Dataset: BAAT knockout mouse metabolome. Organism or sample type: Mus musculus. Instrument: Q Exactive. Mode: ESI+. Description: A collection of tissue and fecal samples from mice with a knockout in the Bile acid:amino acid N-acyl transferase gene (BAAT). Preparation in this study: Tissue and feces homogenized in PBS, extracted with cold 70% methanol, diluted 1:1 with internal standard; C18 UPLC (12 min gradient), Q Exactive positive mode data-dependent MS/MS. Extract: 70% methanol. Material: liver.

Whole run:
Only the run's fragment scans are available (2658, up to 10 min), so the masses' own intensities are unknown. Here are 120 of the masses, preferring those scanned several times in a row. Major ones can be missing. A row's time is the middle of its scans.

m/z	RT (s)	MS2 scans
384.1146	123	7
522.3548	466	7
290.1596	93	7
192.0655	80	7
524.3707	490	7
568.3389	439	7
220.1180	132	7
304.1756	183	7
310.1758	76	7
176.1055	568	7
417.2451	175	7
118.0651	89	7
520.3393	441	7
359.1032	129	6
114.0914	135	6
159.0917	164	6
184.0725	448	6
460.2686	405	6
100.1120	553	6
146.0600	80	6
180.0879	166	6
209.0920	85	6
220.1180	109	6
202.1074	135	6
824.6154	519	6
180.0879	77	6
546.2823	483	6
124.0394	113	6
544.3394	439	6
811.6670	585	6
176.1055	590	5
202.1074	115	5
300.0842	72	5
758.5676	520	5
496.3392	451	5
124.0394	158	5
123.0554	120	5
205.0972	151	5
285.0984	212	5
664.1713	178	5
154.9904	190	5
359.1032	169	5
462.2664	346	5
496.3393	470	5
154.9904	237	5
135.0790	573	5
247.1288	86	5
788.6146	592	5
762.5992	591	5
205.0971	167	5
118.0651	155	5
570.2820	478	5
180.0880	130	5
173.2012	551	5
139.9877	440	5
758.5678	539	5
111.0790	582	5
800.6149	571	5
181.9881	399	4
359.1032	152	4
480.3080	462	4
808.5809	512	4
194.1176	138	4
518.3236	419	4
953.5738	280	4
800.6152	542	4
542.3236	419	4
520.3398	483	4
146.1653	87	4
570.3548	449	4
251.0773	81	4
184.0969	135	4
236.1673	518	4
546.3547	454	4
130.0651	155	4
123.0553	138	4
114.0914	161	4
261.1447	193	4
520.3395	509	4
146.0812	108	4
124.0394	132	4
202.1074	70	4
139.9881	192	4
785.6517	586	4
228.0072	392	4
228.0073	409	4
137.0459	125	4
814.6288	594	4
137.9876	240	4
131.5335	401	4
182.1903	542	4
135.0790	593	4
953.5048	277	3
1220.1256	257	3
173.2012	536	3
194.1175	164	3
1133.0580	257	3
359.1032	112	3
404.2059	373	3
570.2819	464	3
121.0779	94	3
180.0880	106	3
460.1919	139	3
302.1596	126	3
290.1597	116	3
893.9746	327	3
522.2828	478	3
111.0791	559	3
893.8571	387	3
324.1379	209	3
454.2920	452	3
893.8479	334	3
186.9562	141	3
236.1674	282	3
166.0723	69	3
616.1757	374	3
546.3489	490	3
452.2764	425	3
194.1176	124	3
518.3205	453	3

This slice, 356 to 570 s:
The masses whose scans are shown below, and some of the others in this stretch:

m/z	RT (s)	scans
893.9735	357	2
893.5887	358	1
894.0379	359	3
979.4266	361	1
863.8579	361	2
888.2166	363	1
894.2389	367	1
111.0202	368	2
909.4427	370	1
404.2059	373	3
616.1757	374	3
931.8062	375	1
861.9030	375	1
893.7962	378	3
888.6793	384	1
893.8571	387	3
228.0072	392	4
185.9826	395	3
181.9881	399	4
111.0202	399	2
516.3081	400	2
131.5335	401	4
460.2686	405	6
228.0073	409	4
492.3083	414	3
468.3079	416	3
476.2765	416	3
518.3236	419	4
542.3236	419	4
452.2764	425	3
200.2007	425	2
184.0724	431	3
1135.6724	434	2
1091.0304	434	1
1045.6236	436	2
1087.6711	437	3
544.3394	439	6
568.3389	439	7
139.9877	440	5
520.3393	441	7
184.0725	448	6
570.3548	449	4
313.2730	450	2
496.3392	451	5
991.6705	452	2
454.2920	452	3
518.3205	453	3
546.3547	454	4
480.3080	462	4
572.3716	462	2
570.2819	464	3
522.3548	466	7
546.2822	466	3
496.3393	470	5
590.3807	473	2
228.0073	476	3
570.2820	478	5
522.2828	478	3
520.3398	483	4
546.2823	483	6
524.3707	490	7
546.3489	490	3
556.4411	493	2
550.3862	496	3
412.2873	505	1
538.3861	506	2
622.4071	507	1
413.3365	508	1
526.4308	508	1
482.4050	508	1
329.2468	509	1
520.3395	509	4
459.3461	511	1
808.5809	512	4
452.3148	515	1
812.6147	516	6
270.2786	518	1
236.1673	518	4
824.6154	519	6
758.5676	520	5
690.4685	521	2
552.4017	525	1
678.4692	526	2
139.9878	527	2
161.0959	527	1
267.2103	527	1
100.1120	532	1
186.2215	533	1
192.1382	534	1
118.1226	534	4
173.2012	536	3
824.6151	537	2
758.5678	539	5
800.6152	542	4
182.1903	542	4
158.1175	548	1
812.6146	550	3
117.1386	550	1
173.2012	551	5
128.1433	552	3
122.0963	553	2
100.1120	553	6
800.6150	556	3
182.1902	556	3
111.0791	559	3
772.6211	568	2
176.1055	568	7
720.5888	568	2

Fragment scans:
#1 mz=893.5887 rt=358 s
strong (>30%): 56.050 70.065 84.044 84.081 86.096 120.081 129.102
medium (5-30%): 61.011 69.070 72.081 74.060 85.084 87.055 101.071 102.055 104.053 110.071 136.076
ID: Small ions: 136.076 C8H10NO+, 110.071 C5H8N3+, 102.055 C4H8NO2+, 101.071 C4H9N2O+, 87.055 C3H7N2O+, 86.096 C5H12N+, 84.081 C5H10N+, 84.044 C4H6NO+, 74.060 C3H8NO+, 72.081 C4H10N+, 70.065 C4H8N+, 69.070 C5H9+, 56.050 C3H6N+. Commonly read as 86.096 (leucine or isoleucine immonium), 84.081 (lysine or pipecolate immonium), 84.044 (glutamate or glutamine fragment), though other structures fit.

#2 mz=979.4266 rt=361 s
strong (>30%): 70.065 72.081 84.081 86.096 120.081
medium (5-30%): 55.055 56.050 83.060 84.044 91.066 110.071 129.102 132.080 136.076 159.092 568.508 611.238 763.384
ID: Small ions: 159.092 C10H11N2+, 136.076 C8H10NO+, 132.080 C9H10N+, 110.071 C5H8N3+, 86.096 C5H12N+, 84.081 C5H10N+, 84.044 C4H6NO+, 83.060 C4H7N2+, 72.081 C4H10N+, 70.065 C4H8N+, 56.050 C3H6N+, 55.055 C4H7+. Commonly read as 136.076 (tyrosine immonium), 110.071 (histidine immonium), 86.096 (leucine or isoleucine immonium), though other structures fit.

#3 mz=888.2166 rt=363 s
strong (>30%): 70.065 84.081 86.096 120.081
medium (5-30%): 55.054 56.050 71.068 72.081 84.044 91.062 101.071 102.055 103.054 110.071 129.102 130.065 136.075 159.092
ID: Small ions: 159.092 C10H11N2+, 130.065 C9H8N+, 110.071 C5H8N3+, 103.054 C8H7+, 102.055 C4H8NO2+, 101.071 C4H9N2O+, 86.096 C5H12N+, 84.081 C5H10N+, 84.044 C4H6NO+, 72.081 C4H10N+, 70.065 C4H8N+, 56.050 C3H6N+, 55.054 C4H7+. Commonly read as 110.071 (histidine immonium), 86.096 (leucine or isoleucine immonium), 84.081 (lysine or pipecolate immonium), though other structures fit.

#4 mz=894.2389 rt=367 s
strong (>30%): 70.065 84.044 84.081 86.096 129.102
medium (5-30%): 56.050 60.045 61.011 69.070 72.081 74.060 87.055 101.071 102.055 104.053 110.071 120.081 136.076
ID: Small ions: 136.076 C8H10NO+, 110.071 C5H8N3+, 102.055 C4H8NO2+, 101.071 C4H9N2O+, 87.055 C3H7N2O+, 86.096 C5H12N+, 84.081 C5H10N+, 84.044 C4H6NO+, 74.060 C3H8NO+, 72.081 C4H10N+, 70.065 C4H8N+, 69.070 C5H9+, 60.045 C2H6NO+, 56.050 C3H6N+. Commonly read as 86.096 (leucine or isoleucine immonium), 84.081 (lysine or pipecolate immonium), 84.044 (glutamate or glutamine fragment), though other structures fit.

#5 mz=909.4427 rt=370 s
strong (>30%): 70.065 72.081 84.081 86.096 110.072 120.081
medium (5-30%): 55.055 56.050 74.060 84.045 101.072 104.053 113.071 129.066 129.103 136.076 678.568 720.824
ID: Small ions: 136.076 C8H10NO+, 129.066 C5H9N2O2+, 113.071 C5H9N2O+, 86.096 C5H12N+, 84.081 C5H10N+, 84.045 C4H6NO+, 74.060 C3H8NO+, 72.081 C4H10N+, 70.065 C4H8N+, 56.050 C3H6N+, 55.055 C4H7+. Commonly read as 86.096 (leucine or isoleucine immonium), 84.081 (lysine or pipecolate immonium), 84.045 (glutamate or glutamine fragment), though other structures fit.

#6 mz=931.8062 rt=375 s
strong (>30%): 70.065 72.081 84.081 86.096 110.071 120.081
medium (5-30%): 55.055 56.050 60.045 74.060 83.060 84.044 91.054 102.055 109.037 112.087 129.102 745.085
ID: Small ions: 110.071 C5H8N3+, 102.055 C4H8NO2+, 91.054 C7H7+, 86.096 C5H12N+, 84.081 C5H10N+, 84.044 C4H6NO+, 83.060 C4H7N2+, 74.060 C3H8NO+, 72.081 C4H10N+, 70.065 C4H8N+, 60.045 C2H6NO+, 56.050 C3H6N+, 55.055 C4H7+. Commonly read as 110.071 (histidine immonium), 86.096 (leucine or isoleucine immonium), 84.081 (lysine or pipecolate immonium), though other structures fit.

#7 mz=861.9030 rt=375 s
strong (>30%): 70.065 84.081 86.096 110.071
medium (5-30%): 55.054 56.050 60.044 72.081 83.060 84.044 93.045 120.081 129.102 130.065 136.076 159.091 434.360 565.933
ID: Small ions: 159.091 C10H11N2+, 136.076 C8H10NO+, 130.065 C9H8N+, 110.071 C5H8N3+, 93.045 C5H5N2+, 86.096 C5H12N+, 84.081 C5H10N+, 84.044 C4H6NO+, 83.060 C4H7N2+, 72.081 C4H10N+, 70.065 C4H8N+, 60.044 C2H6NO+, 56.050 C3H6N+, 55.054 C4H7+. Commonly read as 136.076 (tyrosine immonium), 110.071 (histidine immonium), 86.096 (leucine or isoleucine immonium), though other structures fit.

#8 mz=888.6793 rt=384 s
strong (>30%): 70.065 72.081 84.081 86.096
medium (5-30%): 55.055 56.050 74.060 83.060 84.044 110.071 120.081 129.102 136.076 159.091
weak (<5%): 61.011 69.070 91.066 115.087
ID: Small ions: 159.091 C10H11N2+, 136.076 C8H10NO+, 110.071 C5H8N3+, 86.096 C5H12N+, 84.081 C5H10N+, 84.044 C4H6NO+, 83.060 C4H7N2+, 74.060 C3H8NO+, 72.081 C4H10N+, 70.065 C4H8N+, 56.050 C3H6N+, 55.055 C4H7+. Commonly read as 110.071 (histidine immonium), 86.096 (leucine or isoleucine immonium), 84.081 (lysine or pipecolate immonium), though other structures fit.

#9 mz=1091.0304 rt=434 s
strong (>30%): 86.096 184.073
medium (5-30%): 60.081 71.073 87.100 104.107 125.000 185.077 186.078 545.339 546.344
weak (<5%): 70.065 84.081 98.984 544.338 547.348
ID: Small ions: 104.107 C5H14NO+, 86.096 C5H12N+, 60.081 C3H10N+.

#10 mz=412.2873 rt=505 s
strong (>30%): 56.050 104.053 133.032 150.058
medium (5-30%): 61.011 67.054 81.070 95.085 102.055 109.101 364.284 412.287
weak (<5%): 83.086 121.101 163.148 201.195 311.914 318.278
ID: Lipid FA 18:2 amide of methionine (C23H41NO3S, [M+H]+), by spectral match. (N-acyl amide).
Peak assignments:
m/z 56.050 C3H6N+
m/z 61.011 C2H5S+
m/z 67.054 C5H7+
m/z 81.070 C6H9+
m/z 83.086 C6H11+
m/z 95.085 C7H11+
m/z 102.055 C4H8NO2+
m/z 104.053 C4H10NS+
m/z 109.101 C8H13+
m/z 121.101 C9H13+
m/z 133.032 C5H9O2S+
m/z 150.058 C5H12NO2S+
m/z 163.148 C12H19+
m/z 318.278 C21H36NO+
m/z 364.284 C22H38NO3+
m/z 412.287 C23H42NO3S+ precursor

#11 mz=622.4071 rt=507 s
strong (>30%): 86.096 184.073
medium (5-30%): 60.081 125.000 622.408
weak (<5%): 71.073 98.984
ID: C31H61NO9P+; most likely C31H61NO9P as [M]+. No structure assigned. Confidence 0.96. Likely class: Glycerophospholipids.
Peak assignments:
m/z 60.081 C3H10N+
m/z 86.096 C5H12N+
m/z 125.000 C2H6O4P+
m/z 184.073 C5H15NO4P+
m/z 622.408 C31H61NO9P+ precursor

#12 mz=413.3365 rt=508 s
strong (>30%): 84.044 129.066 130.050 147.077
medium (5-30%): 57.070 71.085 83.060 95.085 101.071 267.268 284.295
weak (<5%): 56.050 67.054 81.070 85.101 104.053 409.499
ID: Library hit: CCCCCCCCCCCCCCCCCC(=O)NC(CCC(N)=O)C(=O)O; C23H44N2O4; [M+H]+. Chain isomers are possible.
Peak assignments:
m/z 56.050 C3H6N+
m/z 57.070 C4H9+
m/z 67.054 C5H7+
m/z 71.085 C5H11+
m/z 81.070 C6H9+
m/z 83.060 C4H7N2+
m/z 84.044 C4H6NO+
m/z 85.101 C6H13+
m/z 95.085 C7H11+
m/z 101.071 C4H9N2O+
m/z 129.066 C5H9N2O2+
m/z 130.050 C5H8NO3+
m/z 147.077 C5H11N2O3+
m/z 284.295 C18H38NO+

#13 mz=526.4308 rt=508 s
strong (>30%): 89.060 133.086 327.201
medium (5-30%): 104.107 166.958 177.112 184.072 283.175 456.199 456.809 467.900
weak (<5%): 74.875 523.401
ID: C27H60NO8+; most likely C27H56O8 as [M+NH4]+. No structure assigned. Confidence 0.96. Likely class: Organooxygen compounds.
Chance of each structure for C27H56O8 [M+NH4]+:
CCCCCCCCCCCCCOCCOCCOCCOCCOCCOCCOCCO: 0.19
CCCCCCCCCCCC(C)OCCOCCOCCOCCOCCOCCOCCO (in silico): 0.10
other: 0.71
Peak assignments:
m/z 283.175 C12H27O7+
m/z 327.201 C14H31O8+

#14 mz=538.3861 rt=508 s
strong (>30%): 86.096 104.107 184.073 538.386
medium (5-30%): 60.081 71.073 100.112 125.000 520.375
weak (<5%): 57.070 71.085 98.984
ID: Level 3: LPC 19:0 | C27H56NO7P | [M+H]+.
Peak assignments:
m/z 60.081 C3H10N+
m/z 86.096 C5H12N+
m/z 100.112 C6H14N+
m/z 104.107 C5H14NO+
m/z 125.000 C2H6O4P+
m/z 184.073 C5H15NO4P+
m/z 520.375 C27H55NO6P+
m/z 538.386 C27H57NO7P+ precursor

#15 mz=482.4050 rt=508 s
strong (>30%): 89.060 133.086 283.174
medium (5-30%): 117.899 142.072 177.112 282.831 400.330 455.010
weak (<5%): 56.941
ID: C25H56NO7+; most likely C25H52O7 as [M+NH4]+. No structure assigned. Confidence 0.92. Likely class: Organooxygen compounds.
Chance of each structure for C25H52O7 [M+NH4]+:
CCCCCCCCCCCCCOCCOCCOCCOCCOCCOCCO: 0.28
CCCCCCCCCCCC(C)OCCOCCOCCOCCOCCOCCO (in silico): 0.06
other: 0.66
Peak assignments:
m/z 283.174 C12H27O7+

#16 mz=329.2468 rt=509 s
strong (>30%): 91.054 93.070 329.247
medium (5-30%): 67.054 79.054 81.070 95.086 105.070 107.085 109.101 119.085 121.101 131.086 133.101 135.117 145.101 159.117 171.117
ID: Composition C22H33O2+; not identified further. Confidence 1.00. Likely class: Fatty Acyls.
Peak assignments:
m/z 67.054 C5H7+
m/z 79.054 C6H7+
m/z 81.070 C6H9+
m/z 91.054 C7H7+
m/z 93.070 C7H9+
m/z 95.086 C7H11+
m/z 105.070 C8H9+
m/z 107.085 C8H11+
m/z 109.101 C8H13+
m/z 119.085 C9H11+
m/z 121.101 C9H13+
m/z 131.086 C10H11+
m/z 133.101 C10H13+
m/z 135.117 C10H15+
m/z 145.101 C11H13+
m/z 159.117 C12H15+
m/z 171.117 C13H15+
m/z 329.247 C22H33O2+ precursor

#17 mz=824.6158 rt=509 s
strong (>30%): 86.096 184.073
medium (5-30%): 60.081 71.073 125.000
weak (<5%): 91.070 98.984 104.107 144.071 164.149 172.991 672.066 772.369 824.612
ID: Composition C47H87NO8P+; not identified further. Confidence 0.99. Likely class: Glycerophospholipids.
Peak assignments:
m/z 60.081 C3H10N+
m/z 86.096 C5H12N+
m/z 98.984 H4O4P+
m/z 125.000 C2H6O4P+
m/z 184.073 C5H15NO4P+
m/z 824.612 C47H87NO8P+ precursor

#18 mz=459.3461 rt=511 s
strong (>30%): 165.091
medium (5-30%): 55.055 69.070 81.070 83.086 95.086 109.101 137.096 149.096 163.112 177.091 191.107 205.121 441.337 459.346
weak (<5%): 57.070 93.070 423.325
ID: Composition C29H47O4+; not identified further. Confidence 1.00. Likely class: Prenol lipids.
Peak assignments:
m/z 55.055 C4H7+
m/z 69.070 C5H9+
m/z 81.070 C6H9+
m/z 83.086 C6H11+
m/z 93.070 C7H9+
m/z 95.086 C7H11+
m/z 109.101 C8H13+
m/z 137.096 C9H13O+
m/z 149.096 C10H13O+
m/z 163.112 C11H15O+
m/z 165.091 C10H13O2+
m/z 177.091 C11H13O2+
m/z 191.107 C12H15O2+
m/z 205.121 C13H17O2+
m/z 423.325 C29H43O2+
m/z 441.337 C29H45O3+
m/z 459.346 C29H47O4+ precursor

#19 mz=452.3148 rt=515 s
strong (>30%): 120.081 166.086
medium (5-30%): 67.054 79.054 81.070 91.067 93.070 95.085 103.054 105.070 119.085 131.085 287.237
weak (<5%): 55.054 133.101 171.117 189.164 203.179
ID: C29H42NO3+; most likely C29H41NO3 as [M+H]+. No structure assigned. Confidence 0.99. Likely class: Carboxylic acids and derivatives.
Peak assignments:
m/z 67.054 C5H7+
m/z 79.054 C6H7+
m/z 81.070 C6H9+
m/z 93.070 C7H9+
m/z 95.085 C7H11+
m/z 103.054 C8H7+
m/z 105.070 C8H9+
m/z 119.085 C9H11+
m/z 131.085 C10H11+
m/z 133.101 C10H13+
m/z 166.086 C9H12NO2+
m/z 203.179 C15H23+
m/z 287.237 C20H31O+

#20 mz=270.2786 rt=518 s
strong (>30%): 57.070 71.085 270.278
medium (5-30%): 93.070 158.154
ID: C17H36NO+; most likely C17H35NO as [M+H]+. No structure assigned. Confidence 0.97.
Chance of each structure for C17H35NO [M+H]+:
N,N-bis(2-ethylhexyl)formamide, CCCCC(CC)CN(C=O)CC(CC)CCCC: 0.28
N,N-dioctylformamide, CCCCCCCCN(C=O)CCCCCCCC: 0.06
N-octylnonanamide, CCCCCCCCNC(=O)CCCCCCCC: 0.04
other: 0.62
Peak assignments:
m/z 57.070 C4H9+
m/z 71.085 C5H11+
m/z 93.070 C7H9+
m/z 158.154 C9H20NO+
m/z 270.278 C17H36NO+ precursor

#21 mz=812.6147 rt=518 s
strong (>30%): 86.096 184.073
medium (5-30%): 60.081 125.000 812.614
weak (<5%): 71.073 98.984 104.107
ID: phosphatidylcholine; PC 38:3; C46H86NO8P; [M+H]+.
Peak assignments:
m/z 60.081 C3H10N+
m/z 86.096 C5H12N+
m/z 125.000 C2H6O4P+
m/z 184.073 C5H15NO4P+
m/z 812.614 C46H87NO8P+ precursor

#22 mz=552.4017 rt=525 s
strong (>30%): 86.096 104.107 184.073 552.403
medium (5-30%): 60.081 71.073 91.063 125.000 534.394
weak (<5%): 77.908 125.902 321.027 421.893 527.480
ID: LPC 20:0, C28H58NO7P, [M+H]+; lysophosphatidylcholine by its class-specific fragments.
Peak assignments:
m/z 60.081 C3H10N+
m/z 86.096 C5H12N+
m/z 104.107 C5H14NO+
m/z 125.000 C2H6O4P+
m/z 184.073 C5H15NO4P+
m/z 552.403 C28H59NO7P+ precursor

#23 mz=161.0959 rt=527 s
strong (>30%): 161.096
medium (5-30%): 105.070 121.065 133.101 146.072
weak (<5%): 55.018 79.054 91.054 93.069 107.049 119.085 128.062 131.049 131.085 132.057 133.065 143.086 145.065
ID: Composition C11H13O+; not identified further. Confidence 1.00.
Peak assignments:
m/z 91.054 C7H7+
m/z 93.069 C7H9+
m/z 105.070 C8H9+
m/z 107.049 C7H7O+
m/z 119.085 C9H11+
m/z 121.065 C8H9O+
m/z 131.049 C9H7O+
m/z 131.085 C10H11+
m/z 133.065 C9H9O+
m/z 133.101 C10H13+
m/z 143.086 C11H11+
m/z 145.065 C10H9O+
m/z 146.072 C10H10O+•
m/z 161.096 C11H13O+ precursor

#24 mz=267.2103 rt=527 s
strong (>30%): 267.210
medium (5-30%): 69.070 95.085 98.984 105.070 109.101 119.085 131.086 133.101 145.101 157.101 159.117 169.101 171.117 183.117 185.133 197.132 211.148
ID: Composition C20H27+; not identified further. Confidence 1.00.
Peak assignments:
m/z 69.070 C5H9+
m/z 95.085 C7H11+
m/z 105.070 C8H9+
m/z 109.101 C8H13+
m/z 119.085 C9H11+
m/z 131.086 C10H11+
m/z 133.101 C10H13+
m/z 145.101 C11H13+
m/z 157.101 C12H13+
m/z 159.117 C12H15+
m/z 169.101 C13H13+
m/z 171.117 C13H15+
m/z 183.117 C14H15+
m/z 185.133 C14H17+
m/z 197.132 C15H17+
m/z 211.148 C16H19+
m/z 267.210 C20H27+ precursor

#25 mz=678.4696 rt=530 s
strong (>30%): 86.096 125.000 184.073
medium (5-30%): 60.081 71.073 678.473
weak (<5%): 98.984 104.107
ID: Composition C35H69NO9P+; not identified further. Confidence 0.98. Likely class: Glycerophospholipids.
Peak assignments:
m/z 60.081 C3H10N+
m/z 86.096 C5H12N+
m/z 125.000 C2H6O4P+
m/z 184.073 C5H15NO4P+
m/z 678.473 C35H69NO9P+ precursor

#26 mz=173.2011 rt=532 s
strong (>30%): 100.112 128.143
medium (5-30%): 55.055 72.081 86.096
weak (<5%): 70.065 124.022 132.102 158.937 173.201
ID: C10H25N2+; most likely C10H24N2 as [M+H]+. No structure assigned. Confidence 0.96. Likely class: Organonitrogen compounds.
Chance of each structure for C10H24N2 [M+H]+:
1-N,1-N,3-N-triethylbutane-1,3-diamine, CCNC(C)CCN(CC)CC: 0.13
other: 0.87
Peak assignments:
m/z 55.055 C4H7+
m/z 72.081 C4H10N+
m/z 86.096 C5H12N+
m/z 100.112 C6H14N+
m/z 128.143 C8H18N+
m/z 173.201 C10H25N2+ precursor

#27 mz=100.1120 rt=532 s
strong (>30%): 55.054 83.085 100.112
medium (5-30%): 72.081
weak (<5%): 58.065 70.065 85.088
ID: Composition C6H14N+; not identified further. Confidence 1.00. Likely class: Organonitrogen compounds. Possibly formed in the source.
Peak assignments:
m/z 55.054 C4H7+
m/z 70.065 C4H8N+
m/z 72.081 C4H10N+
m/z 83.085 C6H11+
m/z 100.112 C6H14N+ precursor

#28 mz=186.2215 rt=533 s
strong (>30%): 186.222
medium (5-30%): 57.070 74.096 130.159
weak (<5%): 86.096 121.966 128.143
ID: Tributylamine, C12H27N, [M+H]+, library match (level 2). SMILES CCCCN(CCCC)CCCC.
Peak assignments:
m/z 57.070 C4H9+ (*CCCC)
m/z 74.096 C4H12N+
m/z 86.096 C5H12N+
m/z 128.143 C8H18N+ (*N(CCCC)CCCC)
m/z 130.159 C8H20N+ (*N(CCCC)CCCC)
m/z 186.222 C12H28N+ precursor

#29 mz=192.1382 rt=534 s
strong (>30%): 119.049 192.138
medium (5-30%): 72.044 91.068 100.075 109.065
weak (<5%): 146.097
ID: Composition C12H18NO+; not identified further. Confidence 1.00. Likely class: Benzene and substituted derivatives.
Peak assignments:
m/z 72.044 C3H6NO+
m/z 100.075 C5H10NO+
m/z 109.065 C7H9O+
m/z 119.049 C8H7O+
m/z 192.138 C12H18NO+ precursor

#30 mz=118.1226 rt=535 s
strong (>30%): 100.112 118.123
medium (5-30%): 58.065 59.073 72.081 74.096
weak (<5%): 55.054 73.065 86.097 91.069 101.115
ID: C6H16NO+; most likely C6H15NO as [M+H]+. No structure assigned. Confidence 0.99.
Chance of each structure for C6H15NO [M+H]+:
N,N-Diethylethanolamine, CCN(CC)CCO: 0.38
3-(ethylamino)butan-2-ol, CCNC(C)C(C)O: 0.07
other: 0.55
Peak assignments:
m/z 55.054 C4H7+
m/z 58.065 C3H8N+
m/z 72.081 C4H10N+
m/z 73.065 C4H9O+
m/z 74.096 C4H12N+
m/z 100.112 C6H14N+
m/z 118.123 C6H16NO+ precursor

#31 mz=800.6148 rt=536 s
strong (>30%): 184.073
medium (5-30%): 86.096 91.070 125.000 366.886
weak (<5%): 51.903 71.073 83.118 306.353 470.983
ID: Composition C45H87NO8P+; not identified further. Confidence 1.00. Likely class: Glycerophospholipids.
Peak assignments:
m/z 86.096 C5H12N+
m/z 125.000 C2H6O4P+
m/z 184.073 C5H15NO4P+

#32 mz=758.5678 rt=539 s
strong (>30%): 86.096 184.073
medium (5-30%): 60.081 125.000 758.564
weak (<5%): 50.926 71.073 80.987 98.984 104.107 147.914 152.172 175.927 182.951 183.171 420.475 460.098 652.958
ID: [M+H]+ of PC 34:2, C42H80NO8P (rule-based lipid annotation).
Peak assignments:
m/z 60.081 C3H10N+
m/z 86.096 C5H12N+
m/z 125.000 C2H6O4P+
m/z 184.073 C5H15NO4P+
m/z 758.564 C42H81NO8P+ precursor

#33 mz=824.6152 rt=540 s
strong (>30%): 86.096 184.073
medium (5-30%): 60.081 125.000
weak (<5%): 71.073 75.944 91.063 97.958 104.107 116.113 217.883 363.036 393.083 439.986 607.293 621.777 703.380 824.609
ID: Composition C47H87NO8P+; not identified further. Confidence 0.99. Likely class: Glycerophospholipids.
Peak assignments:
m/z 60.081 C3H10N+
m/z 86.096 C5H12N+
m/z 104.107 C5H14NO+
m/z 125.000 C2H6O4P+
m/z 184.073 C5H15NO4P+
m/z 824.609 C47H87NO8P+ precursor

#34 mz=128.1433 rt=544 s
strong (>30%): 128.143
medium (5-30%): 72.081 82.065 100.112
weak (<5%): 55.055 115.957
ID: Composition C8H18N+; not identified further. Confidence 0.99.
Peak assignments:
m/z 55.055 C4H7+
m/z 72.081 C4H10N+
m/z 100.112 C6H14N+
m/z 128.143 C8H18N+ precursor

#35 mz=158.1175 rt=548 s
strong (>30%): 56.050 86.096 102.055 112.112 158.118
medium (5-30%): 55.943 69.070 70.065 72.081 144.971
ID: C8H16NO2+; most likely C8H15NO2 as [M+H]+. No structure assigned. Confidence 0.85.
Chance of each structure for C8H15NO2 [M+H]+:
2-(ethenylamino)-4-methylpentanoic acid, C=CNC(CC(C)C)C(=O)O: 0.13
2-methyl-4-(2-methylpropyl)-1,3-oxazolidin-5-one, CC(C)CC1NC(C)OC1=O: 0.04
other: 0.83
Peak assignments:
m/z 56.050 C3H6N+
m/z 69.070 C5H9+
m/z 70.065 C4H8N+
m/z 72.081 C4H10N+
m/z 86.096 C5H12N+
m/z 102.055 C4H8NO2+
m/z 112.112 C7H14N+
m/z 158.118 C8H16NO2+ precursor

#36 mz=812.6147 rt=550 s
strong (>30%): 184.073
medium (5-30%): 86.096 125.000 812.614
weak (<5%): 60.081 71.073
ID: phosphatidylcholine; PC 38:3; C46H86NO8P; [M+H]+.
Peak assignments:
m/z 60.081 C3H10N+
m/z 86.096 C5H12N+
m/z 125.000 C2H6O4P+
m/z 184.073 C5H15NO4P+
m/z 812.614 C46H87NO8P+ precursor

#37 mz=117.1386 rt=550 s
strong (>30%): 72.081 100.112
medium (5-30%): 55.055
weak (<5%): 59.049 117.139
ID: C6H17N2+; most likely C6H16N2 as [M+H]+. No structure assigned. Confidence 0.99. Likely class: Organonitrogen compounds.
Peak assignments:
m/z 55.055 C4H7+
m/z 72.081 C4H10N+
m/z 100.112 C6H14N+
m/z 117.139 C6H17N2+ precursor

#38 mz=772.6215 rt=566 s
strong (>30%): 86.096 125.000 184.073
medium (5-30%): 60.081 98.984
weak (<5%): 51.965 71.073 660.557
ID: Lipid: PC O-36:2 (C44H86NO7P, [M+H]+).
Peak assignments:
m/z 60.081 C3H10N+
m/z 86.096 C5H12N+
m/z 98.984 H4O4P+
m/z 125.000 C2H6O4P+
m/z 184.073 C5H15NO4P+

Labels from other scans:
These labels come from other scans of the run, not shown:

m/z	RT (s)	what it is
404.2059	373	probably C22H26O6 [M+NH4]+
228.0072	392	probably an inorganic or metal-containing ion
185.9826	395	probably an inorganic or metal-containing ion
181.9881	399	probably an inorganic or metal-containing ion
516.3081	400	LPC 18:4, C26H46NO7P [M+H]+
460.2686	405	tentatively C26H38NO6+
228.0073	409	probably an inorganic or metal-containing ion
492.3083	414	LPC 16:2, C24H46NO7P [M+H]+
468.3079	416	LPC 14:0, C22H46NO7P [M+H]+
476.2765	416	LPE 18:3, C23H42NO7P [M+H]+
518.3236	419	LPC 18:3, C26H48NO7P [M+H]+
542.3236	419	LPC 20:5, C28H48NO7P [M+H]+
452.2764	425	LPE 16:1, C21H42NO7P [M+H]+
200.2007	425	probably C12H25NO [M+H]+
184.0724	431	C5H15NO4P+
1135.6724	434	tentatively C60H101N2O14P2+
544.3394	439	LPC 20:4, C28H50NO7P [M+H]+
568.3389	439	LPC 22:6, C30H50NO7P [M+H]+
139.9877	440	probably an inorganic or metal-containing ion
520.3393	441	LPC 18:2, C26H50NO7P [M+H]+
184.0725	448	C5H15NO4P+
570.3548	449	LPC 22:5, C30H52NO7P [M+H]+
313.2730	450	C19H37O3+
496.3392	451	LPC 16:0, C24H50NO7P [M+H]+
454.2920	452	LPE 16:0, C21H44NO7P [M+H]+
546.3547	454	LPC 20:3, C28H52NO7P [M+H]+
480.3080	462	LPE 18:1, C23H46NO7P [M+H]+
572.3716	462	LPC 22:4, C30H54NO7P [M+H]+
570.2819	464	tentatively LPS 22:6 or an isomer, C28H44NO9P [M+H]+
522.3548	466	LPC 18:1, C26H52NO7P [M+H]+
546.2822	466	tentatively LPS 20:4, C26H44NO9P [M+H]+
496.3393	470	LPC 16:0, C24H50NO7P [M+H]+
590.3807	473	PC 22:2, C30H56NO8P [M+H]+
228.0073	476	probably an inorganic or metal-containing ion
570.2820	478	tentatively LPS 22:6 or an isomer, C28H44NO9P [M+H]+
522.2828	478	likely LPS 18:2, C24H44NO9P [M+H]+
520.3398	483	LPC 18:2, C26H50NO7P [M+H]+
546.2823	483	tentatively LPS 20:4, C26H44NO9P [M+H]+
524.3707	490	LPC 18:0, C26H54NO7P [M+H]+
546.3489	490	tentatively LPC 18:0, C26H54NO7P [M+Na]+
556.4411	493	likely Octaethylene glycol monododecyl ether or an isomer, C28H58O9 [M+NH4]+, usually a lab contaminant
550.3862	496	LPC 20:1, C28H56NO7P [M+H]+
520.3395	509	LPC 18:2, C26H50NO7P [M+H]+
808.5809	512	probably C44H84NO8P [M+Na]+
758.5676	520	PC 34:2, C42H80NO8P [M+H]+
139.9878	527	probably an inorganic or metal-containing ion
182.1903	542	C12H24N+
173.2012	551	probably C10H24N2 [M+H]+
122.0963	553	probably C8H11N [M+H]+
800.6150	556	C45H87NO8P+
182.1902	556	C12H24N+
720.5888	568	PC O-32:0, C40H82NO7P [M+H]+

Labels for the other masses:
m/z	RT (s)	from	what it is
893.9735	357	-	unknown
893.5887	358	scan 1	unknown
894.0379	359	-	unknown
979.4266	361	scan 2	unknown
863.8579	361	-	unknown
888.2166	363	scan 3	unknown
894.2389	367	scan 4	unknown
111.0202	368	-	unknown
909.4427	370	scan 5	unknown
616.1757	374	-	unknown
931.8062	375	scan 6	unknown
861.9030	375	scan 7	unknown
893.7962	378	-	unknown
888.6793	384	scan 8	unknown
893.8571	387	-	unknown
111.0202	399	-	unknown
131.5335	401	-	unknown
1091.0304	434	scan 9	unknown
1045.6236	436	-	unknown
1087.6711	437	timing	probably [2M+H]+ of the molecule that gives 544.3394 (LPC 20:4)
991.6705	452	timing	probably [2M+H]+ of the molecule that gives 496.3392 (LPC 16:0)
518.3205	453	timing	probably [M+Na]+ of the molecule that gives 496.3392 (LPC 16:0)
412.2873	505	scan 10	putatively FA 18:2 amide of methionine, C23H41NO3S [M+H]+
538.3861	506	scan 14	LPC 19:0, C27H56NO7P [M+H]+
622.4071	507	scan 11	probably C31H61NO9P [M]+
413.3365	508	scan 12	putatively CCCCCCCCCCCCCCCCCC(=O)NC(CCC(N)=O)C(=O)O or an isomer, C23H44N2O4 [M+H]+
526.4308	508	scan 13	probably C27H56O8 [M+NH4]+
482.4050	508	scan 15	probably C25H52O7 [M+NH4]+
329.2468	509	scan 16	C22H33O2+
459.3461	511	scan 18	C29H47O4+
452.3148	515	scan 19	probably C29H41NO3 [M+H]+
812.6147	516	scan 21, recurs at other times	PC 38:3, C46H86NO8P [M+H]+ (perhaps background, or a peak's tail)
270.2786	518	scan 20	probably C17H35NO [M+H]+
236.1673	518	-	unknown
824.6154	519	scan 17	C47H87NO8P+
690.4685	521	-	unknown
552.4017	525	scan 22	LPC 20:0, C28H58NO7P [M+H]+
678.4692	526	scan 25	C35H69NO9P+
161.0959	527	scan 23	C11H13O+
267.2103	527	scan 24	C20H27+
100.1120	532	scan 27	C6H14N+
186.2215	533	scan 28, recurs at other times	putatively Tributylamine, C12H27N [M+H]+, usually a lab contaminant (perhaps background, or a peak's tail)
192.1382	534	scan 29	C12H18NO+
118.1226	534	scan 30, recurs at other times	probably C6H15NO [M+H]+ (perhaps background, or a peak's tail)
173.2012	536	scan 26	probably C10H24N2 [M+H]+
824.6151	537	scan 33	C47H87NO8P+
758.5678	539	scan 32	PC 34:2, C42H80NO8P [M+H]+
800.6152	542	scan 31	C45H87NO8P+
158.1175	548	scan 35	probably C8H15NO2 [M+H]+
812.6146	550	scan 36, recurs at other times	PC 38:3, C46H86NO8P [M+H]+ (perhaps background, or a peak's tail)
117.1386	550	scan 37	probably C6H16N2 [M+H]+
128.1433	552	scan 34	C8H18N+
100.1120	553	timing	probably [M+H-NH3]+ of the molecule that gives 117.1386 (C6H16N2)
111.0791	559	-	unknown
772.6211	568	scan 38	PC O-36:2, C44H86NO7P [M+H]+
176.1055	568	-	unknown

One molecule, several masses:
- At 439 s, 2 masses probably come from one molecule, LPC 20:4 (C28H50NO7P): 544.3394 [M+H]+ and 1087.6711 [2M+H]+.
- At 451 s, 3 masses probably come from one molecule, LPC 16:0 (C24H50NO7P): 496.3392 [M+H]+, 518.3205 [M+Na]+ and 991.6705 [2M+H]+.
- At 550 s, 2 masses probably come from one molecule, C6H16N2: 117.1386 [M+H]+ and 100.1120 [M+H-NH3]+.